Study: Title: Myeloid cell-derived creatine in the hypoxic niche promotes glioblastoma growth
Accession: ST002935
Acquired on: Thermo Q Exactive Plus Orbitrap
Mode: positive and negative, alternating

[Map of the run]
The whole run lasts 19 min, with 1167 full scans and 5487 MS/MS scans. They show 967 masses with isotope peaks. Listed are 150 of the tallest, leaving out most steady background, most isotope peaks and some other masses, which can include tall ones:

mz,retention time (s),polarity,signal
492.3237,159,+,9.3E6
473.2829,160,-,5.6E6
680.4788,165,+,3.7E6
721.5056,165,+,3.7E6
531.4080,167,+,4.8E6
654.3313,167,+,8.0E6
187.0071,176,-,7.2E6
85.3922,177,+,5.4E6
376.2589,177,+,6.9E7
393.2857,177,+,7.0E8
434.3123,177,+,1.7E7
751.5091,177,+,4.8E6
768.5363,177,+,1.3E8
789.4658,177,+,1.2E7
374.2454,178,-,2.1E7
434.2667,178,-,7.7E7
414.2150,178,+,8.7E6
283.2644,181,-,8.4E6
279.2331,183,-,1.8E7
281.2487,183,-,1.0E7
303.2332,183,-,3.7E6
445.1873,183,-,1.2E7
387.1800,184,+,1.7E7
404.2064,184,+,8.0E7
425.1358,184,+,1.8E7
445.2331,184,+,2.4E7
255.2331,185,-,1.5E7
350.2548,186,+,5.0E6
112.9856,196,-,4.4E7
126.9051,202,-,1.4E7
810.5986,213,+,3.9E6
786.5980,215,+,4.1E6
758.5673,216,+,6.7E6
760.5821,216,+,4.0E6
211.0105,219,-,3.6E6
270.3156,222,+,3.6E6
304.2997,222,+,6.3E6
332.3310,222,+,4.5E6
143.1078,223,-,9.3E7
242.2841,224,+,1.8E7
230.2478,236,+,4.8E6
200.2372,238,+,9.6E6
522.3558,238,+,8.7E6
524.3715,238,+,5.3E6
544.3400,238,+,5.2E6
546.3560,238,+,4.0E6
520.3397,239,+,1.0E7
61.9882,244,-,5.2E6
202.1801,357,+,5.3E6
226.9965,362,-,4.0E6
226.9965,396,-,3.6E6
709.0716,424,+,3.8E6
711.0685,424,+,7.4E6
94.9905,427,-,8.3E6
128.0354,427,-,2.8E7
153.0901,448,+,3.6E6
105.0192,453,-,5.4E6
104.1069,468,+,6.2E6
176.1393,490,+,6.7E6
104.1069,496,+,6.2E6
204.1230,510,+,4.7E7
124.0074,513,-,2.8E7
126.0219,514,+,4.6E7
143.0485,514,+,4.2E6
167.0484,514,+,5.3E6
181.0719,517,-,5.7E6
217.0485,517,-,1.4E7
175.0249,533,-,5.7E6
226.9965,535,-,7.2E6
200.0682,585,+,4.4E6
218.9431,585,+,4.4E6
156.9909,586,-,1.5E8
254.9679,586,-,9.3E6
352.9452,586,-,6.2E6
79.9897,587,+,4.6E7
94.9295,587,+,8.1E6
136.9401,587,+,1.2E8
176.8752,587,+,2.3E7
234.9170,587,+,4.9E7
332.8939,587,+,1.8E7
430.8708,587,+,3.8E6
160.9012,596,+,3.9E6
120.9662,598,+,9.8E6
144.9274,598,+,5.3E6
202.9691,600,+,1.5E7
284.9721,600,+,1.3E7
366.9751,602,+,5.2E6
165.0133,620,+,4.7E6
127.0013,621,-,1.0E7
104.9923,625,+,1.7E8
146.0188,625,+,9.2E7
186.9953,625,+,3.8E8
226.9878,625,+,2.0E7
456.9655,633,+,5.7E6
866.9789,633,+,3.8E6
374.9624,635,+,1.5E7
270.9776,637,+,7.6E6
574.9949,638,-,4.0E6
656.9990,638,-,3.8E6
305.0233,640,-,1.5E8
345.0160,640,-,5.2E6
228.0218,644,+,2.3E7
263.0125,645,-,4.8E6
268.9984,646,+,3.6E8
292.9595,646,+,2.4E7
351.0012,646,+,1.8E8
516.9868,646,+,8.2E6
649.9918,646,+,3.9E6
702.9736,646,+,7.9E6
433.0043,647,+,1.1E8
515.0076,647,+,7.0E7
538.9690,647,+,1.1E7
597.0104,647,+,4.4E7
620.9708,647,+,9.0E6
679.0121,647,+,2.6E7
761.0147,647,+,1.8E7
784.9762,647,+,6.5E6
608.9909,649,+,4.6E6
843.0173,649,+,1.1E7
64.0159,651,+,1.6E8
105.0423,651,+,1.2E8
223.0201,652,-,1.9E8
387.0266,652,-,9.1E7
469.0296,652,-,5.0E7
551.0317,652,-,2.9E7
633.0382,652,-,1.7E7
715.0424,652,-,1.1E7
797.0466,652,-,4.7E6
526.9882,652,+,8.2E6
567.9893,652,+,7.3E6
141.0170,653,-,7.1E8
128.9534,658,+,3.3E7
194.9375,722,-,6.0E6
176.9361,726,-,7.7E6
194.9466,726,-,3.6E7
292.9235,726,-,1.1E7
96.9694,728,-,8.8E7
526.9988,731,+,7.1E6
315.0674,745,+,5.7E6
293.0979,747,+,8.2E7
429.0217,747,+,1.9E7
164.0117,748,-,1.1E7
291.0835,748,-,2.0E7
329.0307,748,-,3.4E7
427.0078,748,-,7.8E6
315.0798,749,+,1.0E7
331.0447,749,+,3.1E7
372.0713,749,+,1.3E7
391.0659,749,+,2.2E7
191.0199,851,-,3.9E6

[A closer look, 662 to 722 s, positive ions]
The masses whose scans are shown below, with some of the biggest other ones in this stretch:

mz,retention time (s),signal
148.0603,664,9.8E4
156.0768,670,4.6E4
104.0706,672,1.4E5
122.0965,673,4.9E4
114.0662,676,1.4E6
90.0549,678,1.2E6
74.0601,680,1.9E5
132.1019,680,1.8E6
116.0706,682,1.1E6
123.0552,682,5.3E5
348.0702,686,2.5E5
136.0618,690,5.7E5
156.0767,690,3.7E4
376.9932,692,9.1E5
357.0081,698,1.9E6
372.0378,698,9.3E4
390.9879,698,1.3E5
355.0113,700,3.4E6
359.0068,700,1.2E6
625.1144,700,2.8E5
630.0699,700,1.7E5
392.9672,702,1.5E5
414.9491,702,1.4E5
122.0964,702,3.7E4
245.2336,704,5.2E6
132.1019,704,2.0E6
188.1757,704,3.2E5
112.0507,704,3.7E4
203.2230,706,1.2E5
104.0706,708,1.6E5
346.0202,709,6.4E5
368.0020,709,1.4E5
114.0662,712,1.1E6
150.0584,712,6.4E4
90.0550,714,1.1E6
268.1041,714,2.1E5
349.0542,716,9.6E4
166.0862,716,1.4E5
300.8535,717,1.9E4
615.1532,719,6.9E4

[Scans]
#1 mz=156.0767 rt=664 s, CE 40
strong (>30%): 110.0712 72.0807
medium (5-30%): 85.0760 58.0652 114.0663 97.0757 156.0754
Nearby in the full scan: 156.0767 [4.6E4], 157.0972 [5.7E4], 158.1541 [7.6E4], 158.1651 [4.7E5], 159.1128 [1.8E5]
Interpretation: Tentatively histidine, NC(Cc1c[nH]cn1)C(=O)O (C6H9N3O2, [M+H]+). This scan alone may not settle the call.
Peak assignments:
  58.0652: C3H8N+ (loss of C3H2N2O2)
  72.0807: C4H10N+ (loss of C2N2O2)
  85.0760: C4H9N2+ (loss of C2HNO2)
  97.0757: C5H9N2+ (loss of CHNO2)
  110.0712: C5H8N3+ (loss of CH2O2)
  114.0663: C4H8N3O+ (loss of C2H2O)
  156.0754: C6H10N3O2+ (precursor)
Chance of each structure for C6H9N3O2 [M+H]+:
  0.59 histidine, NC(Cc1c[nH]cn1)C(=O)O
  0.41 other

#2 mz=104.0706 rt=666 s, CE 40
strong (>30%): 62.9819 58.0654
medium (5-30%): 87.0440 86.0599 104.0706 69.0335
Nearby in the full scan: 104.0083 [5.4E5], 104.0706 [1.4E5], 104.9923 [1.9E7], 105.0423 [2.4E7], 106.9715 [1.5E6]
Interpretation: Neutral losses: CH2O2 to 58.0654. By mass alone: 87.0440 C4H7O2+, 86.0599 C4H8NO+, 58.0654 C3H8N+. The spectrum may be mixed.

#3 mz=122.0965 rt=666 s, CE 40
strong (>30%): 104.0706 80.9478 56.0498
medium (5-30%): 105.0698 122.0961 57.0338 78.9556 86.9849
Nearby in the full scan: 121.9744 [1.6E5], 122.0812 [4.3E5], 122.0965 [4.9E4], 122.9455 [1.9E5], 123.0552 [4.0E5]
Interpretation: Ion formula C8H12N+; adduct and structure open. Some main peaks are unassigned, so the spectrum may be mixed. The spectrum may be mixed.

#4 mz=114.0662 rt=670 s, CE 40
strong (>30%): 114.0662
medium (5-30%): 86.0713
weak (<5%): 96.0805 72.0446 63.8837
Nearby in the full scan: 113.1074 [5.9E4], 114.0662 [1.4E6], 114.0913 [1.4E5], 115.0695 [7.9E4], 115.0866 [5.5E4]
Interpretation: C4H8N3O+; most likely C4H7N3O as [M+H]+. No structure assigned.
Peak assignments:
  72.0446: C3H6NO+ (loss of CH2N2)
  86.0713: C3H8N3+ (loss of CO)
  114.0662: C4H8N3O+ (precursor)
Chance of each structure for C4H7N3O [M+H]+:
  0.14 Creatinine, Cn1cc(O)nc1N
  0.86 other

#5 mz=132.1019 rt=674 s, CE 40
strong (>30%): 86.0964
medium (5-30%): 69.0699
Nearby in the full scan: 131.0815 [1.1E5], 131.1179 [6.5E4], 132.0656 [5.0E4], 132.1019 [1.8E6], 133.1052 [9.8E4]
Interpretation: [M+H]+ of C6H13NO2; a weak lead is Isoleucine, CCC(C)C(N)C(=O)O or something close to it. Class: Carboxylic acids and derivatives.
Peak assignments:
  69.0699: C5H9+ (loss of CH5NO2)
  86.0964: C5H12N+ (loss of CH2O2)

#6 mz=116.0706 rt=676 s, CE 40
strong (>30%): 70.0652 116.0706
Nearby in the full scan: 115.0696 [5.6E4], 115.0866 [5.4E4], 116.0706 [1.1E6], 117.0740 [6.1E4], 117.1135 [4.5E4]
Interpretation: Likely Proline, O=C(O)C1CCCN1 (C5H9NO2, [M+H]+). Class: Carboxylic acids and derivatives. This scan alone may not settle the call.
Peak assignments:
  70.0652: C4H8N+ pyrrolinium (proline/pyrrolidine immonium)
  116.0706: C5H10NO2+ (precursor)
Chance of each structure for C5H9NO2 [M+H]+:
  0.73 Proline, O=C(O)C1CCCN1
  0.27 other

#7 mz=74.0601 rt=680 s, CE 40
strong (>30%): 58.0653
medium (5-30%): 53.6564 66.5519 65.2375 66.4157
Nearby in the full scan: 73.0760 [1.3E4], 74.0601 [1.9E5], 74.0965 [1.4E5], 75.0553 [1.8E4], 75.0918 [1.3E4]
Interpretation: Ion formula C3H8NO+; adduct and structure open. This scan alone may not settle the call.

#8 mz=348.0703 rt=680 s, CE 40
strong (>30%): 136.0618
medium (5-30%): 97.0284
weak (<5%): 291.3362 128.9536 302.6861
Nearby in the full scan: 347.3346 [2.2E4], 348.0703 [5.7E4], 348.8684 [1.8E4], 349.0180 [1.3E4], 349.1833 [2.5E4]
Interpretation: Likely adenosine 5'-monophosphate, Nc1ncnc2c1ncn2C1OC(COP(=O)(O)O)C(O)C1O (C10H14N5O7P, [M+H]+). Class: Purine nucleotides.
Peak assignments:
  97.0284: C5H5O2+
  136.0618: C5H6N5+ protonated adenine
Chance of each structure for C10H14N5O7P [M+H]+:
  0.76 adenosine 5'-monophosphate, Nc1ncnc2c1ncn2C1OC(COP(=O)(O)O)C(O)C1O
  0.03 2'-Adenylic acid, Nc1ncnc2c1ncn2C1OC(CO)C(O)C1OP(=O)(O)O
  0.21 other

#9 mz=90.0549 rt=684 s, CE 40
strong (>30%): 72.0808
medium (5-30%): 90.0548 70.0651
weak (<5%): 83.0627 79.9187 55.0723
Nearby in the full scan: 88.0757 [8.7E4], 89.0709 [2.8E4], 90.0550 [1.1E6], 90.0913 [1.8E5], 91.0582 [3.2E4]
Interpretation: Ion formula C3H8NO2+; adduct and structure open. Some main peaks are unassigned, so the spectrum may be mixed.

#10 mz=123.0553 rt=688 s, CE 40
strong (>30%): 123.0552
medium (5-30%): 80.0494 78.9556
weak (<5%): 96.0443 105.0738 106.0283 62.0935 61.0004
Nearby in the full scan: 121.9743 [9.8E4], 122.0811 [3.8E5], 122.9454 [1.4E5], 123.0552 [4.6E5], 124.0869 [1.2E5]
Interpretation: Likely Nicotinamide, NC(=O)c1cccnc1 or a close isomer (C6H6N2O, [M+H]+). Class: Pyridines and derivatives.
Peak assignments:
  80.0494: C5H6N+ (loss of HNCO)
  96.0443: C5H6NO+ (loss of HCN)
  106.0283: C6H4NO+ (loss of NH3)
  123.0552: C6H7N2O+ (precursor)
Chance of each structure for C6H6N2O [M+H]+:
  0.45 Nicotinamide, NC(=O)c1cccnc1
  0.55 other

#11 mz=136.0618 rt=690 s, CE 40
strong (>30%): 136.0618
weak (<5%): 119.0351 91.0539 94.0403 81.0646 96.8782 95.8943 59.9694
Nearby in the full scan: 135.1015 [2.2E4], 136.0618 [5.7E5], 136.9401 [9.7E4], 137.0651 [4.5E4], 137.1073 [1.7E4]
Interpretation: Ion formula C5H6N5+; adduct and structure open. May be an in-source fragment.

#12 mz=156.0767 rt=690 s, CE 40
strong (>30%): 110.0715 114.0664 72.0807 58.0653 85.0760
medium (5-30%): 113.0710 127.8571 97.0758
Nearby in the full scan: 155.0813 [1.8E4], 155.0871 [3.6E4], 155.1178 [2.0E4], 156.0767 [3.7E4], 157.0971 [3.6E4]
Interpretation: Tentatively histidine, NC(Cc1c[nH]cn1)C(=O)O (C6H9N3O2, [M+H]+). This scan alone may not settle the call.
Peak assignments:
  58.0653: C3H8N+ (loss of C3H2N2O2)
  72.0807: C4H10N+ (loss of C2N2O2)
  85.0760: C4H9N2+ (loss of C2HNO2)
  97.0758: C5H9N2+ (loss of CHNO2)
  110.0715: C5H8N3+ (loss of CH2O2)
  113.0710: C5H9N2O+ (loss of HNCO)
  114.0664: C4H8N3O+ (loss of C2H2O)
Chance of each structure for C6H9N3O2 [M+H]+:
  0.59 histidine, NC(Cc1c[nH]cn1)C(=O)O
  0.41 other

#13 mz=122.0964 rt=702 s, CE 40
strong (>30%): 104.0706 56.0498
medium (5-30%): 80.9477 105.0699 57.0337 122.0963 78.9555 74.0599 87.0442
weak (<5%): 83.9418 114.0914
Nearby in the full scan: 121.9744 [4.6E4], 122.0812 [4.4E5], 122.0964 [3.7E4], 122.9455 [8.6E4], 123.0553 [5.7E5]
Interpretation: Ion formula C8H12N+; adduct and structure open. The spectrum may be mixed.

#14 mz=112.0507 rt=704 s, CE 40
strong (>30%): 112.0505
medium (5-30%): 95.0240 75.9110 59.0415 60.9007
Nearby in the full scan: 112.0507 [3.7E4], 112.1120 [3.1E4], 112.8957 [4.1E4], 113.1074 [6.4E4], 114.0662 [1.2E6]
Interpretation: C4H6N3O+; most likely C4H5N3O as [M+H]+. No structure assigned. The spectrum may be mixed.

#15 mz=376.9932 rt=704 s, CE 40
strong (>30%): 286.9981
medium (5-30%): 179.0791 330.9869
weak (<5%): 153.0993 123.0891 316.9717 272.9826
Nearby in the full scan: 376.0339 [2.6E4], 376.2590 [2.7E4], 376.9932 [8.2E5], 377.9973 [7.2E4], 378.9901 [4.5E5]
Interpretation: Not annotated.

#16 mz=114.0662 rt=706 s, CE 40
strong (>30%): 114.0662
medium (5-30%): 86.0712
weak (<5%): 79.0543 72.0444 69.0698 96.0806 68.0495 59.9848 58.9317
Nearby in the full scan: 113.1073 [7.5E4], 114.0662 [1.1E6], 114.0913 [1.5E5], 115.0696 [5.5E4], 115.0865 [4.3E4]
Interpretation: [M+H]+ of C4H7N3O; a weak lead is Creatinine, CN1CC(=O)NC1=N or something close to it. Class: Carboxylic acids and derivatives.
Peak assignments:
  72.0444: C3H6NO+ (loss of CH2N2)
  86.0712: C3H8N3+ (loss of CO)
  114.0662: C4H8N3O+ (precursor)
Chance of each structure:
  0.37 Creatinine, CN1CC(=O)NC1=N as [M+H]+
  0.07 Creatine, CN(CC(=O)O)C(=N)N as [M+H-H2O]+
  0.56 other

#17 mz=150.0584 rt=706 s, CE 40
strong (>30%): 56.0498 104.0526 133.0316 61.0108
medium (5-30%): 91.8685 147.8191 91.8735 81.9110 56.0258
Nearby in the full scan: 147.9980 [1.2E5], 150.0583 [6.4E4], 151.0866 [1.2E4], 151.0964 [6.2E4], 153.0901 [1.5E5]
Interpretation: Likely Methionine, CSCCC(N)C(=O)O (C5H11NO2S, [M+H]+). Class: Carboxylic acids and derivatives.
Peak assignments:
  56.0498: C3H6N+ (loss of C2H6O2S)
  61.0108: C2H5S+ (loss of C3H7NO2)
  104.0526: C4H10NS+ (loss of CH2O2)
  133.0316: C5H9O2S+ (loss of NH3)
Chance of each structure for C5H11NO2S [M+H]+:
  0.88 Methionine, CSCCC(N)C(=O)O
  0.12 other

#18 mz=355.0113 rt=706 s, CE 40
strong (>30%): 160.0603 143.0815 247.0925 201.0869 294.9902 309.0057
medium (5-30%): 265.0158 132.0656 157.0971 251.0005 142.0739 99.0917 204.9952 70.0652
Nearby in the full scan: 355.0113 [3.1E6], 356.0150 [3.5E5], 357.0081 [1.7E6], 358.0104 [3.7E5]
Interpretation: Neutral losses: CH2O2 to 309.0057, C2H4O2 to 294.9902. By mass alone: 143.0815 C6H11N2O2+, 132.0656 C5H10NO3+, 99.0917 C5H11N2+, 70.0652 C4H8N+.

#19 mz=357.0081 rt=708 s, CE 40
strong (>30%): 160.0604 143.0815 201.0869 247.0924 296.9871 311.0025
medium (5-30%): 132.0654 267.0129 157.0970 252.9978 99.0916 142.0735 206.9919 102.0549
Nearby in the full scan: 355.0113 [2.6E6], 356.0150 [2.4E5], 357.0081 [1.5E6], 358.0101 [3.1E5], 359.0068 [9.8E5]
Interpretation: Neutral losses: CH2O2 to 311.0025, C2H4O2 to 296.9871. Tentative formulas, best first: C13H14BrN2O5+, score 0.55. Top candidate: [M+H]+ of C13H13BrN2O5. Under C13H14BrN2O5+: peaks explained: 311.0025 C12H12BrN2O3+, 296.9871 C11H10BrN2O3+, 267.0129 C11H12BrN2O+, 252.9978 C10H10BrN2O+, 160.0604 C6H10NO4+, 143.0815 C6H11N2O2+, 132.0654 C5H10NO3+, 102.0549 C4H8NO2+, 99.0916 C5H11N2+.

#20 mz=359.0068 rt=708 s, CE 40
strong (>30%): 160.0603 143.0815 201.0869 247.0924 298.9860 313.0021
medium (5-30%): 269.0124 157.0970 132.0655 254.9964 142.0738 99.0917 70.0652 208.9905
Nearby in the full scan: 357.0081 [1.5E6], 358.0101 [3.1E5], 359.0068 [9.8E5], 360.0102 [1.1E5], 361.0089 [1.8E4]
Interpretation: Neutral losses: CH2O2 to 313.0021, C2H4O2 to 298.9860. By mass alone: 157.0970 C7H13N2O2+, 143.0815 C6H11N2O2+, 132.0655 C5H10NO3+, 99.0917 C5H11N2+, 70.0652 C4H8N+.

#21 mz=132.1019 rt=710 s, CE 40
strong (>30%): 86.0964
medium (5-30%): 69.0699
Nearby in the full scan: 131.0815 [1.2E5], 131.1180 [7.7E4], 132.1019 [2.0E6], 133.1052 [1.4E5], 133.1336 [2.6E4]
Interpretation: C6H14NO2+; most likely C6H13NO2 as [M+H]+. No structure assigned. Class: Carboxylic acids and derivatives.
Peak assignments:
  69.0699: C5H9+ (loss of CH5NO2)
  86.0964: C5H12N+ (loss of CH2O2)
Chance of each structure for C6H13NO2 [M+H]+:
  0.36 Leucine, CC(C)CC(N)C(=O)O
  0.09 Isoleucine, CCC(C)C(N)C(=O)O
  0.04 Norleucine, CCCCC(N)C(=O)O
  0.51 other

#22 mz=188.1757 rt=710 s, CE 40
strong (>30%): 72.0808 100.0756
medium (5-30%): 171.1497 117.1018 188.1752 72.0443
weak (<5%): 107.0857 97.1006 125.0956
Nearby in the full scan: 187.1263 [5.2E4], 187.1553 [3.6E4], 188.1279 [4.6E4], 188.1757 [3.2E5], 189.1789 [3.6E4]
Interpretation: Likely N8-Acetylspermidine, CC(=O)NCCCCNCCCN or a close isomer (C9H21N3O, [M+H]+). Class: Carboximidic acids and derivatives.
Peak assignments:
  72.0443: C3H6NO+
  72.0808: C4H10N+
  100.0756: C5H10NO+ (loss of C4H12N2)
  117.1018: C5H13N2O+ (loss of C4H9N)
  171.1497: C9H19N2O+ (loss of NH3)
  188.1752: C9H22N3O+ (precursor)

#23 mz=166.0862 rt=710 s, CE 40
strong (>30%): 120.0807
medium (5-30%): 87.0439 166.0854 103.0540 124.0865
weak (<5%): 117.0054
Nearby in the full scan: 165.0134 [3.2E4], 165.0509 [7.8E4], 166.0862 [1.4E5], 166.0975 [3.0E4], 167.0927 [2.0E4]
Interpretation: C9H12NO2+; most likely C9H11NO2 as [M+H]+. No structure assigned.
Peak assignments:
  87.0439: C4H7O2+ (loss of C5H5N)
  103.0540: C8H7+ (loss of CH5NO2)
  120.0807: C8H10N+ (loss of CH2O2)
  166.0854: C9H12NO2+ (precursor)
Chance of each structure for C9H11NO2 [M+H]+:
  0.36 Phenylalanine, NC(Cc1ccccc1)C(=O)O
  0.64 other

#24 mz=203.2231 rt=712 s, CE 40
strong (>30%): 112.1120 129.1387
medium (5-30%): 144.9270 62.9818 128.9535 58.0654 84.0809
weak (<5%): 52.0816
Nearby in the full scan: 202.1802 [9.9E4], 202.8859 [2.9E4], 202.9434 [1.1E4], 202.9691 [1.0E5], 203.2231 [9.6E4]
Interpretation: Ion formula C10H27N4+; adduct and structure open. This scan alone may not settle the call. Some main peaks are unassigned, so the spectrum may be mixed. The spectrum may be mixed.

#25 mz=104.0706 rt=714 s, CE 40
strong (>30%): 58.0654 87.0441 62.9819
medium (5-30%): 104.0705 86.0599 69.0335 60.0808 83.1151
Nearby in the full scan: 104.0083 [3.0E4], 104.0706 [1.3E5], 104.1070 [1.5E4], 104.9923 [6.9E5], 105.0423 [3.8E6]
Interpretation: C4H10NO2+; most likely C4H9NO2 as [M+H]+. No structure assigned.
Peak assignments:
  58.0654: C3H8N+ (loss of CH2O2)
  60.0808: C3H10N+ (loss of CO2)
  69.0335: C4H5O+ (loss of H2O + NH3)
  86.0599: C4H8NO+ (loss of H2O)
  87.0441: C4H7O2+ (loss of NH3)
  104.0705: C4H10NO2+ (precursor)

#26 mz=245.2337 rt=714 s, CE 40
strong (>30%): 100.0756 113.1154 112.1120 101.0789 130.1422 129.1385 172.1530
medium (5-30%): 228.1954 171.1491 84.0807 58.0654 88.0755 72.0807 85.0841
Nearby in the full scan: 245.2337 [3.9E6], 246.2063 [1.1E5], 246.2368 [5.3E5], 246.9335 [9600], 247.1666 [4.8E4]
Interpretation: Best structure, with high confidence: N1-acetylspermine, CC(=O)NCCCNCCCCNCCCN (C12H28N4O, [M+H]+).

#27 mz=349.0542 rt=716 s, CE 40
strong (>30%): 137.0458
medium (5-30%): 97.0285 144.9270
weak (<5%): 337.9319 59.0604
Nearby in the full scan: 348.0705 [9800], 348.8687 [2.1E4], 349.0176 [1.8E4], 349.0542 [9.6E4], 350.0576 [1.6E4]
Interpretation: Tentatively Inosine-5'-monophosphate, O=c1nc[nH]c2c1ncn2C1OC(COP(=O)(O)O)C(O)C1O (C10H13N4O8P, [M+H]+).
Peak assignments:
  97.0285: C5H5O2+
  137.0458: C5H5N4O+
Chance of each structure for C10H13N4O8P [M+H]+:
  0.63 Inosine-5'-monophosphate, O=c1nc[nH]c2c1ncn2C1OC(COP(=O)(O)O)C(O)C1O
  0.37 other

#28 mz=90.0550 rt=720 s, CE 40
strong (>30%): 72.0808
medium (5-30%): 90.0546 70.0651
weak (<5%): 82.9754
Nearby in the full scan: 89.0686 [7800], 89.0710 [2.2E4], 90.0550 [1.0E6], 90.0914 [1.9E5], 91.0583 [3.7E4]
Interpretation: Ion formula C3H8NO2+; adduct and structure open. Some main peaks are unassigned, so the spectrum may be mixed.

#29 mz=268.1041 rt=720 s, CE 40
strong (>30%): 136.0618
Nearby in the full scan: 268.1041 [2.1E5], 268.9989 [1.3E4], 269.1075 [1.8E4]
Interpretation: Ion formula probably C10H14N5O4+.
Peak assignments:
  136.0618: C5H6N5+
Chance of each structure for C10H13N5O4 [M+H]+:
  0.25 2-(hydroxymethyl)-5-(2-imino-1H-purin-9-yl)oxolane-3,4-diol, N=c1nc2c(c[nH]1)ncn2C1OC(CO)C(O)C1O
  0.07 Adenosine, Nc1ncnc2c1ncn2C1OC(CO)C(O)C1O
  0.04 Nc1nncc2c1ncn2C1OC(CO)C(O)C1O
  0.04 2-(6-aminopurin-9-yl)oxane-3,4,5-triol, Nc1ncnc2c1ncn2C1OCC(O)C(O)C1O
  0.60 other

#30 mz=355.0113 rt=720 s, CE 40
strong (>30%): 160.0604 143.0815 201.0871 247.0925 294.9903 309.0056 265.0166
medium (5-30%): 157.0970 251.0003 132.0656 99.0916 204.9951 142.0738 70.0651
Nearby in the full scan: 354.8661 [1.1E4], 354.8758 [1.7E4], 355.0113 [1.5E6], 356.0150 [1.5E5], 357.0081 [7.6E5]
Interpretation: Neutral losses: CH2O2 to 309.0056, C2H4O2 to 294.9903. By mass alone: 143.0815 C6H11N2O2+, 132.0656 C5H10NO3+, 99.0916 C5H11N2+, 70.0651 C4H8N+.

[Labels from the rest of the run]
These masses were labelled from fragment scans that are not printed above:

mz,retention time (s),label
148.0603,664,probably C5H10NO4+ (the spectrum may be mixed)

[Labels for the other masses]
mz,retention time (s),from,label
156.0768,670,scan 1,"tentatively histidine, C6H9N3O2 [M+H]+"
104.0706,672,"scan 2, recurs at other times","no label (perhaps background, or a peak's tail)"
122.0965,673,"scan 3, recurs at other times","probably C8H12N+ (the spectrum may be mixed) (perhaps background, or a peak's tail)"
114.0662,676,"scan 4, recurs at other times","probably C4H7N3O [M+H]+ (perhaps background, or a peak's tail)"
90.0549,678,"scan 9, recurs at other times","probably C3H8NO2+ (the spectrum may be mixed) (perhaps background, or a peak's tail)"
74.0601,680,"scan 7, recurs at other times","probably C3H8NO+ (perhaps background, or a peak's tail)"
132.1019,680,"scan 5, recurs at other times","tentatively Isoleucine or an isomer, C6H13NO2 [M+H]+ (perhaps background, or a peak's tail)"
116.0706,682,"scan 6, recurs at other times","likely Proline, C5H9NO2 [M+H]+ (perhaps background, or a peak's tail)"
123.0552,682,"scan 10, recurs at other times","likely Nicotinamide or an isomer, C6H6N2O [M+H]+ (perhaps background, or a peak's tail)"
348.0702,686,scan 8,"likely adenosine 5'-monophosphate, C10H14N5O7P [M+H]+"
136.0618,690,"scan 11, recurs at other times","probably C5H6N5+ (perhaps background, or a peak's tail)"
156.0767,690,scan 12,"tentatively histidine, C6H9N3O2 [M+H]+"
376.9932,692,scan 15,no label
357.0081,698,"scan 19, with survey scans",probably an isotope peak of 355.0113
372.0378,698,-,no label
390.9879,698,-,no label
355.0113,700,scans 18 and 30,no label
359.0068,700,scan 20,no label
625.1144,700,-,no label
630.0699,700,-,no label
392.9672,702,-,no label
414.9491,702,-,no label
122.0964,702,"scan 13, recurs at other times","probably C8H12N+ (the spectrum may be mixed) (perhaps background, or a peak's tail)"
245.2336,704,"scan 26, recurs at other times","likely N1-acetylspermine, C12H28N4O [M+H]+ (perhaps background, or a peak's tail)"
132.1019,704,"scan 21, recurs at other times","probably C6H13NO2 [M+H]+ (perhaps background, or a peak's tail)"
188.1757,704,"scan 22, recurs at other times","likely N8-Acetylspermidine or an isomer, C9H21N3O [M+H]+ (perhaps background, or a peak's tail)"
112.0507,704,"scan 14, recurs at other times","probably C4H5N3O [M+H]+ (the spectrum may be mixed) (perhaps background, or a peak's tail)"
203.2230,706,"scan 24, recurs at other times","probably C10H27N4+ (the spectrum may be mixed) (perhaps background, or a peak's tail)"
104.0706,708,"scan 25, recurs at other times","probably C4H9NO2 [M+H]+ (perhaps background, or a peak's tail)"
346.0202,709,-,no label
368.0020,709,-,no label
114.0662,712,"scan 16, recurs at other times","tentatively Creatinine or an isomer, C4H7N3O [M+H]+ (perhaps background, or a peak's tail)"
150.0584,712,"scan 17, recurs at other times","likely Methionine, C5H11NO2S [M+H]+ (perhaps background, or a peak's tail)"
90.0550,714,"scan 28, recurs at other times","probably C3H8NO2+ (the spectrum may be mixed) (perhaps background, or a peak's tail)"
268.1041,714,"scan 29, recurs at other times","tentatively C10H14N5O4+ (perhaps background, or a peak's tail)"
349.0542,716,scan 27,"tentatively Inosine-5'-monophosphate, C10H13N4O8P [M+H]+"
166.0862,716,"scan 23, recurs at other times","probably C9H11NO2 [M+H]+ (perhaps background, or a peak's tail)"
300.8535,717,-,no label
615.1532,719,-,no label